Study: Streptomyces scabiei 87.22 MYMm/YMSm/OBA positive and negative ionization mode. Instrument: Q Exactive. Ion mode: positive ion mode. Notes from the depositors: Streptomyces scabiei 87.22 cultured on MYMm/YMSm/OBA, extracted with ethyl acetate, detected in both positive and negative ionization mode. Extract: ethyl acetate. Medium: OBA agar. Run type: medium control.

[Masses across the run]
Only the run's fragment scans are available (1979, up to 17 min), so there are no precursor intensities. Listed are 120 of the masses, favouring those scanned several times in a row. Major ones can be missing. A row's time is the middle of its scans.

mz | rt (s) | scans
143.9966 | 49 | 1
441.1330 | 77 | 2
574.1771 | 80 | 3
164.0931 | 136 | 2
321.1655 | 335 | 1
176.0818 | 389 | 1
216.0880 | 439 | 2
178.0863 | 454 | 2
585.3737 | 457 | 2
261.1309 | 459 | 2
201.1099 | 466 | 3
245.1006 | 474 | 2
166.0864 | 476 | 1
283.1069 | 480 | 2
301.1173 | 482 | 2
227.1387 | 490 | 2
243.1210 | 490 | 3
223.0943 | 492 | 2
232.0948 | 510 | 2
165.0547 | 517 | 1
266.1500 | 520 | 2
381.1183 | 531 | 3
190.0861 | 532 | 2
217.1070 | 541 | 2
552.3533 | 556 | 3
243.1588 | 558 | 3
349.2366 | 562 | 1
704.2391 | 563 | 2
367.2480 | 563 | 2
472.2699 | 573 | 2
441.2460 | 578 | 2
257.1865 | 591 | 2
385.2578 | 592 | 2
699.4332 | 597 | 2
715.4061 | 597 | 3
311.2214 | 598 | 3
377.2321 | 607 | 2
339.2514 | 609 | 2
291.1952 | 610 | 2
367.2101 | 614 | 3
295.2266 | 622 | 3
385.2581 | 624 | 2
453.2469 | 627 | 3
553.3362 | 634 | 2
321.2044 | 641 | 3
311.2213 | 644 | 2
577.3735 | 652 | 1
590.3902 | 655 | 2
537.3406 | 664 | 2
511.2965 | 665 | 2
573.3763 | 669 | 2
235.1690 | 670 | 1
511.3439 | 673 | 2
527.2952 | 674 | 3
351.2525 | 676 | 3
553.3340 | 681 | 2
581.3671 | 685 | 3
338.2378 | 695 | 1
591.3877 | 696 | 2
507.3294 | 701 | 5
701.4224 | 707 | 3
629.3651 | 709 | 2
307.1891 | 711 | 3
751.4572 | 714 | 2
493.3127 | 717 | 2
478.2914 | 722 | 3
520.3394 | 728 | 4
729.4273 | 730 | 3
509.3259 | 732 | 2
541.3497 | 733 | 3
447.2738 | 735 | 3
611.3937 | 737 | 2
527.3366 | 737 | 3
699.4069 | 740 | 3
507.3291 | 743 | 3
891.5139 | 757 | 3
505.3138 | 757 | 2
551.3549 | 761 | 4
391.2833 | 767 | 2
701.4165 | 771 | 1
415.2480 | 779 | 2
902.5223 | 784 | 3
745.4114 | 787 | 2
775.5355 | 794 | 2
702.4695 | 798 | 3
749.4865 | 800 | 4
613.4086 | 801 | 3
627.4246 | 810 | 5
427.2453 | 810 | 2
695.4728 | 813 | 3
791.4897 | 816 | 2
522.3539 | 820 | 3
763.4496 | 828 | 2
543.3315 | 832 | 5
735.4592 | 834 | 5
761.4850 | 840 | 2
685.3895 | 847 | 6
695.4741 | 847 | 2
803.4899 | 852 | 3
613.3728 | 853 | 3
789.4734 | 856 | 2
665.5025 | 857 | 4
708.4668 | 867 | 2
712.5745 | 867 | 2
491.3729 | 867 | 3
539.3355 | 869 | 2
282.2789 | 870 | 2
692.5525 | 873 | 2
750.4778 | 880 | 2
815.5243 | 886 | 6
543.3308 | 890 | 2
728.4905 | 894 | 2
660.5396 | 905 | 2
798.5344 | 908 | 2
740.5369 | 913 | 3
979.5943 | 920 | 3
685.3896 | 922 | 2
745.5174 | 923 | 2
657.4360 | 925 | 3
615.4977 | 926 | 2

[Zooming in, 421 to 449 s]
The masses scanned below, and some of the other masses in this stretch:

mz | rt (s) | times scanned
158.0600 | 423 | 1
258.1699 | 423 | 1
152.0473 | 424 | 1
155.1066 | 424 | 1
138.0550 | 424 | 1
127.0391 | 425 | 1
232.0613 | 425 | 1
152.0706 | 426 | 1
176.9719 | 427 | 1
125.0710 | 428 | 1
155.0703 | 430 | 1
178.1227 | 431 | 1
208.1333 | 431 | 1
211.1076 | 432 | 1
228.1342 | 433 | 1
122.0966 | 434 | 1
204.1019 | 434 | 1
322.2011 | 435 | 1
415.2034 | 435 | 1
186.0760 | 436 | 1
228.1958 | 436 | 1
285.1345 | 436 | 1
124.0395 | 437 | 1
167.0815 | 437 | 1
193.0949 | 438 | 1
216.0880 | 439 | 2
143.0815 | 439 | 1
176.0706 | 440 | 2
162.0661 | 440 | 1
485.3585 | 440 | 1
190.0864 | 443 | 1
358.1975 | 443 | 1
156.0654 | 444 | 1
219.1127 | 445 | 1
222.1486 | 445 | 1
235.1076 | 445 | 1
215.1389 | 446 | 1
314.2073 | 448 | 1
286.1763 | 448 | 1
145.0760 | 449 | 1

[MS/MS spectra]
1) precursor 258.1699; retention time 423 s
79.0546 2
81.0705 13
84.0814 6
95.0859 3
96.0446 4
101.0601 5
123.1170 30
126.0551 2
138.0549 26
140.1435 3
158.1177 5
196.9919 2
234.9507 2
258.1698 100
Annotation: Likely formula C13H23NO4 ([M+H]+, ion C13H24NO4+). (p = 0.75).
Ranked candidates for C13H23NO4 [M+H]+: 4-oxo-4-(2,2,6,6-tetramethylpiperidin-4-yl)oxybutanoic acid, CC1(C)CC(OC(=O)CCC(=O)O)CC(C)(C)N1 (0.10); none of these (0.90)
Annotated peaks: 258.1698: precursor; 158.1177: C8H16NO2+; 140.1435: C9H18N+; 138.0549: C7H8NO2+; 126.0551: C6H8NO2+; 123.1170: C9H15+; 101.0601: C5H9O2+; 96.0446: C5H6NO+; 95.0859: C7H11+; 84.0814: C5H10N+; 81.0705: C6H9+; 79.0546: C6H7+

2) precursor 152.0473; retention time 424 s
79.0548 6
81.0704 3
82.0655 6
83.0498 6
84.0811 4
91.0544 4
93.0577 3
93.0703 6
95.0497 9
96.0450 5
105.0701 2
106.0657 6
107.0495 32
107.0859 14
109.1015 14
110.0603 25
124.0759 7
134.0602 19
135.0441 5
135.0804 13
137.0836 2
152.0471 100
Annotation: Low-mass fragments fit 107.0495 C7H7O+, 96.0450 C5H6NO+, 95.0497 C6H7O+, 91.0544 C7H7+, 84.0811 C5H10N+, 79.0548 C6H7+. No confident formula. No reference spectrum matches.

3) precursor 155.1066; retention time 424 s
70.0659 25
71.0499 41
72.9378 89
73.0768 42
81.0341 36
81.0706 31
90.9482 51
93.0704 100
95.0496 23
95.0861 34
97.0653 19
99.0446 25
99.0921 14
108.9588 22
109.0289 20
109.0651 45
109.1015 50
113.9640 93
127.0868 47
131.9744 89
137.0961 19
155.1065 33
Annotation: Mass differences fit CH2O2 to 109.1015, C2H6O to 109.0651, C4H8 to 99.0446, C2H4O2 to 95.0861. Low-mass fragments fit 137.0961 C9H13O+, 127.0868 C6H11N2O+, 109.1015 C8H13+, 109.0651 C7H9O+, 99.0921 C5H11N2+, 99.0446 C5H7O2+, 97.0653 C6H9O+, 95.0861 C7H11+, 95.0496 C6H7O+, 93.0704 C7H9+, 81.0341 C5H5O+. No confident formula. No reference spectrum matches.

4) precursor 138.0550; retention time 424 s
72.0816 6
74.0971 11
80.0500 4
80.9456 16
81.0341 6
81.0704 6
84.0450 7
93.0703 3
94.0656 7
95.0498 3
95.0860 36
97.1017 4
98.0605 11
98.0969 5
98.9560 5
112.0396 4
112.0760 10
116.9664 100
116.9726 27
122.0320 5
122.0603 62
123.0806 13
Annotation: Best ion formula, uncertain: C7H8NO2+. Much of the strong signal is not assigned to this ion.

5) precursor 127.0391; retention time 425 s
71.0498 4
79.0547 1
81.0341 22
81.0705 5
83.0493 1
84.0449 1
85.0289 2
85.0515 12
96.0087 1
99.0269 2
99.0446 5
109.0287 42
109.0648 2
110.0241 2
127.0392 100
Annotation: Ion formula C6H7O3+; adduct and structure open. (p = 1.00).
Annotated peaks: 127.0392: precursor; 109.0287: C6H5O2+ loss of H2O; 99.0446: C5H7O2+ loss of CO; 85.0289: C4H5O2+ loss of C2H2O; 81.0341: C5H5O+ loss of CH2O2; 71.0498: C4H7O+ loss of C2O2

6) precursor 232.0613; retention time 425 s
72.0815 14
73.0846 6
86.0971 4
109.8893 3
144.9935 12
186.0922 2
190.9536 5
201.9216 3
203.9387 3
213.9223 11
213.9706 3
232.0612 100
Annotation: Best ion formula, uncertain: C7H15NNaO4S+. Another ion of the same compound would help confirm this.

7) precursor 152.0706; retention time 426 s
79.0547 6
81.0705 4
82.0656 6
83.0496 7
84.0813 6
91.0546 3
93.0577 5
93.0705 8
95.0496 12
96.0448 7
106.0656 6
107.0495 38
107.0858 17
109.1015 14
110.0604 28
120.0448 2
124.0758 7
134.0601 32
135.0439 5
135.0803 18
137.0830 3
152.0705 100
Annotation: Ion formula C8H10NO2+; adduct and structure open. (p = 1.00).
Annotated peaks: 152.0705: precursor; 135.0439: C8H7O2+ loss of NH3; 134.0601: C8H8NO+ loss of H2O; 124.0758: C7H10NO+ loss of CO; 120.0448: C7H6NO+ loss of CH4O; 110.0604: C6H8NO+ loss of C2H2O; 107.0495: C7H7O+ loss of CH3NO; 106.0656: C7H8N+ loss of CH2O2; 96.0448: C5H6NO+ loss of C3H4O; 95.0496: C6H7O+ loss of C2H3NO; 93.0705: C7H9+ loss of CHNO2; 93.0577: C6H7N+•; 91.0546: C7H7+ loss of CH3NO2; 83.0496: C5H7O+ loss of C3H3NO; 82.0656: C5H8N+ loss of C3H2O2; 81.0705: C6H9+ loss of C2HNO2; 79.0547: C6H7+ loss of C2H3NO2

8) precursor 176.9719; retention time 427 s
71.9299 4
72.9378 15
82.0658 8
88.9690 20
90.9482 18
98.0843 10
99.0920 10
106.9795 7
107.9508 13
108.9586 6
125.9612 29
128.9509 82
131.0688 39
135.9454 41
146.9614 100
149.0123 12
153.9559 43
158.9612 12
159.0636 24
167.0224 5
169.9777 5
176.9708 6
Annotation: Reads as inorganic or metal-containing ion. (p = 0.80)

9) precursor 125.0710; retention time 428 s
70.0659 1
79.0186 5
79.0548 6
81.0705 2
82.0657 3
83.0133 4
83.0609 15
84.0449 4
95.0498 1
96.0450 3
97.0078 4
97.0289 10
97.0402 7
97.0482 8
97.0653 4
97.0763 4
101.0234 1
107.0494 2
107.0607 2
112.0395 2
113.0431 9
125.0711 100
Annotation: Likely formula C6H8N2O ([M+H]+, ion C6H9N2O+).

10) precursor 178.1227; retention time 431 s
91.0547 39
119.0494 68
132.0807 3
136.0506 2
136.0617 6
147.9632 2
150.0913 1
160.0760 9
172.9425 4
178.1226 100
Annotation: Ion formula C11H16NO+; adduct and structure open. (p = 1.00).
Ranked candidates for C11H16NO [M]+: [(E)-2-(4-hydroxyphenyl)ethenyl]-trimethylazanium, C[N+](C)(C)C=Cc1ccc(O)cc1 (0.12); trimethyl(phenacyl)azanium, C[N+](C)(C)CC(=O)c1ccccc1 (0.10); trimethyl-(4-methylbenzoyl)azanium, Cc1ccc(C(=O)[N+](C)(C)C)cc1 (0.06); (2-formylphenyl)methyl-trimethylazanium, C[N+](C)(C)Cc1ccccc1C=O (0.05); none of these (0.67)
Annotated peaks: 178.1226: precursor; 132.0807: C9H10N+ loss of C2H6O; 119.0494: C8H7O+ loss of C3H9N; 91.0547: C7H7+ loss of C4H9NO

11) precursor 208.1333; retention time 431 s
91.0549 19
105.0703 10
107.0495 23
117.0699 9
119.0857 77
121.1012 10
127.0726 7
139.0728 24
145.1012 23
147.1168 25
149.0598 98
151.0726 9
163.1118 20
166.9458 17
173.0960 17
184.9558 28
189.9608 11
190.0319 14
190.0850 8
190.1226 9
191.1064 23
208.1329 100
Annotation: Ion formula C12H18NO2+; adduct and structure open. (p = 0.96).
Annotated peaks: 208.1329: precursor; 191.1064: C12H15O2+ loss of NH3; 190.1226: C12H16NO+ loss of H2O; 173.0960: C12H13O+ loss of H2O + NH3; 163.1118: C11H15O+ loss of CH3NO; 149.0598: C9H9O2+ loss of C3H9N; 147.1168: C11H15+ loss of CH3NO2; 145.1012: C11H13+ loss of CH5NO2; 121.1012: C9H13+ loss of C3H5NO2; 119.0857: C9H11+ loss of C3H7NO2; 117.0699: C9H9+ loss of C3H9NO2; 107.0495: C7H7O+; 105.0703: C8H9+; 91.0549: C7H7+

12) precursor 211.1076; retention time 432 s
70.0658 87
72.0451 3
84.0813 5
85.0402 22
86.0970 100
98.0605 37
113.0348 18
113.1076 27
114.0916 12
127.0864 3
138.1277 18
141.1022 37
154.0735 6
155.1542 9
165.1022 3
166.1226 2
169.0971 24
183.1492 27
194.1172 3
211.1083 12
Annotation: Likely formula C10H14N2O3 ([M+H]+, ion C10H15N2O3+). (p = 0.92). Likely class: Carboxylic acids and derivatives.
Ranked candidates for C10H14N2O3 [M+H]+: Cyclic-Pro-hyp, O=C1C2CC(O)CN2C(=O)C2CCCN12 (0.35); none of these (0.65)
Annotated peaks: 211.1083: precursor; 169.0971: C8H13N2O2+ loss of C2H2O; 141.1022: C7H13N2O+ loss of C3H2O2; 114.0916: C6H12NO+ loss of C4H3NO2; 113.1076: C6H13N2+ loss of C4H2O3; 113.0348: C4H5N2O2+ loss of C6H10O; 98.0605: C5H8NO+; 86.0970: C5H12N+; 85.0402: C3H5N2O+; 84.0813: C5H10N+; 70.0658: C4H8N+

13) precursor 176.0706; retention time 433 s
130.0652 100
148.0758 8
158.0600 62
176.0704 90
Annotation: Likely formula C10H9NO2 ([M+H]+, ion C10H10NO2+). (p = 0.95).
Annotated peaks: 176.0704: precursor; 158.0600: C10H8NO+ loss of H2O; 148.0758: C9H10NO+ loss of CO; 130.0652: C9H8N+ loss of CH2O2

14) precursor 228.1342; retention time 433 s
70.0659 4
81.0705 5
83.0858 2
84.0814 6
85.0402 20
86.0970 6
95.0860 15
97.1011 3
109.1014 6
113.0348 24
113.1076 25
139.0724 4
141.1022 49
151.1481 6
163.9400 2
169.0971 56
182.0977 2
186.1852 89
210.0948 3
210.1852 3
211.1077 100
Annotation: Elutes with scan 12, and the two masses fit one molecule, C10H14N2O3, as [M+H]+ there and [M+NH4]+ here. So this ion is probably C10H18N3O3+.
Ranked candidates for C10H17N3O3 [M+H]+: Cordycedipeptide A, CCC(C)C1NC(=O)C(CC(N)=O)NC1=O (0.39); CC(C)CC1NC(=O)C(CC(N)=O)NC1=O (0.20); none of these (0.41)
Annotated peaks: 211.1077: C10H15N2O3+ loss of NH3; 169.0971: C8H13N2O2+ loss of C2H5NO; 141.1022: C7H13N2O+ loss of C3H5NO2; 113.1076: C6H13N2+; 113.0348: C4H5N2O2+; 109.1014: C8H13+; 95.0860: C7H11+; 86.0970: C5H12N+; 85.0402: C3H5N2O+; 84.0814: C5H10N+; 81.0705: C6H9+

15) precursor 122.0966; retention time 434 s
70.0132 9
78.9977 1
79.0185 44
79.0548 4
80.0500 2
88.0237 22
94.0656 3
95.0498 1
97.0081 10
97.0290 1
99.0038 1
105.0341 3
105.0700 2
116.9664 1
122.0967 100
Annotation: Best ion formula, uncertain: C8H12N+. This spectrum alone may not be enough to confirm it.

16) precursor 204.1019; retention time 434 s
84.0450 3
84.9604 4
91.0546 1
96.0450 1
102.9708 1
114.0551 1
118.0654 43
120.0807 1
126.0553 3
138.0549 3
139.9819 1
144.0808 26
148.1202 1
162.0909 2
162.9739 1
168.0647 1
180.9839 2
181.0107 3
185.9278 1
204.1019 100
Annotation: Ion formula C12H14NO2+; adduct and structure open. (p = 1.00).
Annotated peaks: 204.1019: precursor; 162.0909: C10H12NO+ loss of C2H2O; 144.0808: C10H10N+ loss of C2H4O2; 138.0549: C7H8NO2+ loss of C5H6; 126.0553: C6H8NO2+ loss of C6H6; 118.0654: C8H8N+ loss of C4H6O2; 84.0450: C4H6NO+

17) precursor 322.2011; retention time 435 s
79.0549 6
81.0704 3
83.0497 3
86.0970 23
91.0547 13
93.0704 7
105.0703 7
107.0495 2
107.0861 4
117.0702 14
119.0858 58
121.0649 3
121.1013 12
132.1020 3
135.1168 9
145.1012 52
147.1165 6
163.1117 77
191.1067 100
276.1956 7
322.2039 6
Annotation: Putatively CFA-L-isoleucine (C18H27NO4, [M+H]+): CCC1C=C(C(=O)NC(C(=O)O)C(C)CC)C2CCC(=O)C2C1 The spectrum does not separate it from CCC1CC2C(=O)CCC2C(C(=O)N=C(C(=O)O)C(C)CC)C1.
Annotated peaks: 322.2039: precursor; 276.1956: C17H26NO2+ loss of CH2O2; 191.1067: C12H15O2+; 163.1117: C11H15O+; 147.1165: C11H15+; 145.1012: C11H13+; 135.1168: C10H15+; 132.1020: C6H14NO2+; 121.1013: C9H13+; 121.0649: C8H9O+; 119.0858: C9H11+; 117.0702: C9H9+; 107.0861: C8H11+; 107.0495: C7H7O+; 105.0703: C8H9+; 93.0704: C7H9+; 91.0547: C7H7+; 86.0970: C5H12N+; 83.0497: C5H7O+; 81.0704: C6H9+; 79.0549: C6H7+

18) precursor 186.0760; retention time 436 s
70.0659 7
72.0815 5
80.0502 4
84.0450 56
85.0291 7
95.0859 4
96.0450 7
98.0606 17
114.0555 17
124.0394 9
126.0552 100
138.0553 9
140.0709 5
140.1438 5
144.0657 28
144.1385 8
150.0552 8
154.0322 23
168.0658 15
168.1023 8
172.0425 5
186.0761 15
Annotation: Ion formula C8H12NO4+; adduct and structure open. (p = 1.00).
Ranked candidates: CC(=O)NC1C2OCC(O2)C(O)C1O as [M+H-H2O]+ (0.06); N-acetylglucosamine, CC(=O)NC1C(O)OC(CO)C(O)C1O as [M+H-2H2O]+ (0.05); CC(=O)NC1=CC(O)C(CO)OC1O as [M+H-H2O]+ (0.03); none of these (0.86)
Annotated peaks: 186.0761: precursor; 168.0658: C8H10NO3+ loss of H2O; 150.0552: C8H8NO2+ loss of 2 H2O; 144.0657: C6H10NO3+ loss of C2H2O; 140.0709: C7H10NO2+ loss of CH2O2; 138.0553: C7H8NO2+ loss of CH4O2; 126.0552: C6H8NO2+ loss of C2H4O2; 124.0394: C6H6NO2+ loss of C2H6O2; 114.0555: C5H8NO2+ loss of C3H4O2; 98.0606: C5H8NO+ loss of C3H4O3; 96.0450: C5H6NO+ loss of C3H6O3; 85.0291: C4H5O2+; 84.0450: C4H6NO+; 72.0815: C4H10N+; 70.0659: C4H8N+

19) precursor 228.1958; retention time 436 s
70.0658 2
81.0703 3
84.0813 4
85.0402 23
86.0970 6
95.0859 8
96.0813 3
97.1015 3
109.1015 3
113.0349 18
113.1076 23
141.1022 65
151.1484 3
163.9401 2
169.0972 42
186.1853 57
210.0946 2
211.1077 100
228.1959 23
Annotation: Likely formula C13H25NO2 ([M+H]+, ion C13H26NO2+). Much of the strong signal is not assigned to this ion.

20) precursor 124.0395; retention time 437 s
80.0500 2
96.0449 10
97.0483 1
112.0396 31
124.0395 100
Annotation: Ion formula C6H6NO2+; adduct and structure open. (p = 0.99).
Annotated peaks: 124.0395: precursor; 96.0449: C5H6NO+ loss of CO; 80.0500: C5H6N+ loss of CO2

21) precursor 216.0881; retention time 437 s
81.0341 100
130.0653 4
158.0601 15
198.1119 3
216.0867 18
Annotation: Ion formula C10H10N5O+; adduct and structure open. (p = 0.97).
Annotated peaks: 216.0867: precursor; 81.0341: C5H5O+

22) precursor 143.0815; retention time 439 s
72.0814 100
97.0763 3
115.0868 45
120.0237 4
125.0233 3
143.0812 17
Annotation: Ion formula C6H11N2O2+; adduct and structure open. (p = 1.00).
Annotated peaks: 143.0812: precursor; 115.0868: C5H11N2O+ loss of CO; 72.0814: C4H10N+ loss of C2HNO2

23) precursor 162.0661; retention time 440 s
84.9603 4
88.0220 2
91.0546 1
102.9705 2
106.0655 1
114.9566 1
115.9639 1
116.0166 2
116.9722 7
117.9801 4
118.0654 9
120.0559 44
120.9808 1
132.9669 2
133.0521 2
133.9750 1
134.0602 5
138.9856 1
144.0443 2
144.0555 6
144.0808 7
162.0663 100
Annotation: Likely formula C8H7N3O ([M+H]+, ion C8H8N3O+). (p = 0.94).
Annotated peaks: 162.0663: precursor; 144.0555: C8H6N3+ loss of H2O; 120.0559: C6H6N3+ loss of C2H2O

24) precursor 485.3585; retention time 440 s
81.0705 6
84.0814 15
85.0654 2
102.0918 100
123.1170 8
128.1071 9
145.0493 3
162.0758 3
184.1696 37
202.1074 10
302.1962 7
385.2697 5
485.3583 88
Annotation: Likely formula C26H48N2O6 ([M+H]+, ion C26H49N2O6+). (p = 0.97).
Ranked candidates for C26H48N2O6 [M+H]+: CC1(C)CC(OC(=O)CCC(=O)OC2CC(C)(C)N(CCO)C(C)(C)C2)CC(C)(C)N1CCO (0.49); CCON1C(C)(C)CC(OC(=O)CCC(=O)OC2CC(C)(C)N(OCC)C(C)(C)C2)CC1(C)C (0.05); none of these (0.46)
Annotated peaks: 485.3583: precursor; 385.2697: C20H37N2O5+; 302.1962: C15H28NO5+; 202.1074: C9H16NO4+; 184.1696: C11H22NO+; 128.1071: C7H14NO+; 123.1170: C9H15+; 102.0918: C5H12NO+; 84.0814: C5H10N+; 81.0705: C6H9+

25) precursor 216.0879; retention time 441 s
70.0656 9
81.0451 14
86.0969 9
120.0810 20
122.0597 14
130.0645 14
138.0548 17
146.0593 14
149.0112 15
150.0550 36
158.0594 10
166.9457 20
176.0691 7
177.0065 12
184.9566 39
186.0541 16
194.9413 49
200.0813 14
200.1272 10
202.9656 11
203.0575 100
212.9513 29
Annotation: Ion formula C10H10N5O+; adduct and structure open. A better scan would help confirm this. Much of the strong signal is not assigned to this ion.

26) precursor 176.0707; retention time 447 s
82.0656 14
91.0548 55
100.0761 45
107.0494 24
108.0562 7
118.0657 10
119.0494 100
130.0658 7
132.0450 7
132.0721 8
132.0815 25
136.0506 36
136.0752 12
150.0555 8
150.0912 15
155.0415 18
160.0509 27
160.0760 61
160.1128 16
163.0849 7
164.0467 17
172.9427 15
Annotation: Ion formula C10H10NO2+; adduct and structure open.

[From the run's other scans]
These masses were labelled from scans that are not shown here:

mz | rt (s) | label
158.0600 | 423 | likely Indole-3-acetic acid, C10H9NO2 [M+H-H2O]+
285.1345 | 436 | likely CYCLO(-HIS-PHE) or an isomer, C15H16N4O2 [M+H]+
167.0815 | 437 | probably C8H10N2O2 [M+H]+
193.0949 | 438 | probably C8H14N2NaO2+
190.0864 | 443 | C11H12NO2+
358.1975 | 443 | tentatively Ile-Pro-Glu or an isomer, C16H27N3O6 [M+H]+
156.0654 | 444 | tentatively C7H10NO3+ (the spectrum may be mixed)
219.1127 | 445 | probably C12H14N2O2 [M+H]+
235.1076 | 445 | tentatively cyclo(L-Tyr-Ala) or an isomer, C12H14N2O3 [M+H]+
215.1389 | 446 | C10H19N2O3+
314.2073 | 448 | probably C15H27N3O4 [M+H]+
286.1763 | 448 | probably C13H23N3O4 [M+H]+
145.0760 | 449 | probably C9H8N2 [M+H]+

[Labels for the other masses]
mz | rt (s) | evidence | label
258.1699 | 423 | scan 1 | probably C13H23NO4 [M+H]+
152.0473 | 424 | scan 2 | no label
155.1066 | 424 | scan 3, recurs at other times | no label (perhaps background, or a peak's tail)
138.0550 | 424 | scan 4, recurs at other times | tentatively C7H8NO2+ (the spectrum may be mixed) (perhaps background, or a peak's tail)
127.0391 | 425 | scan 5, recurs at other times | C6H7O3+ (perhaps background, or a peak's tail)
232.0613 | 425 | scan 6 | tentatively C7H15NNaO4S+
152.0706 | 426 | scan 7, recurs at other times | C8H10NO2+ (perhaps background, or a peak's tail)
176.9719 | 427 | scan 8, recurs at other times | probably an inorganic or metal-containing ion (perhaps background, or a peak's tail)
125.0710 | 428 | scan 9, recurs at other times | probably C6H8N2O [M+H]+ (perhaps background, or a peak's tail)
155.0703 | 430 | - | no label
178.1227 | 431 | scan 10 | C11H16NO+
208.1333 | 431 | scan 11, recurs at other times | C12H18NO2+ (perhaps background, or a peak's tail)
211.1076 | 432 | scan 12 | probably C10H14N2O3 [M+H]+
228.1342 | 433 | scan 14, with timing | probably [M+NH4]+ of the molecule that gives 211.1076 (C10H14N2O3)
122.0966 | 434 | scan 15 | tentatively C8H12N+
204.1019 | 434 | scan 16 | C12H14NO2+
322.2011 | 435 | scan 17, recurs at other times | putatively CFA-L-isoleucine or an isomer, C18H27NO4 [M+H]+ (perhaps background, or a peak's tail)
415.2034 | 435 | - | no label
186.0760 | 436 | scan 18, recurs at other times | C8H12NO4+ (perhaps background, or a peak's tail)
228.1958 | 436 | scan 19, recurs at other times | probably C13H25NO2 [M+H]+ (the spectrum may be mixed) (perhaps background, or a peak's tail)
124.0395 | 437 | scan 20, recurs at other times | C6H6NO2+ (perhaps background, or a peak's tail)
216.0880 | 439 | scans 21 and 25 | C10H10N5O+
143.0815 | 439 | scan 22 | C6H11N2O2+
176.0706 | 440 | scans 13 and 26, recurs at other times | probably C10H9NO2 [M+H]+ (perhaps background, or a peak's tail)
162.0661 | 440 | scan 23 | probably C8H7N3O [M+H]+
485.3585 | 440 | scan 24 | probably C26H48N2O6 [M+H]+
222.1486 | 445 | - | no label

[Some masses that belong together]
- At 432 s, 2 masses probably come from one molecule, C10H14N2O3: 211.1076 [M+H]+ and 228.1342 [M+NH4]+.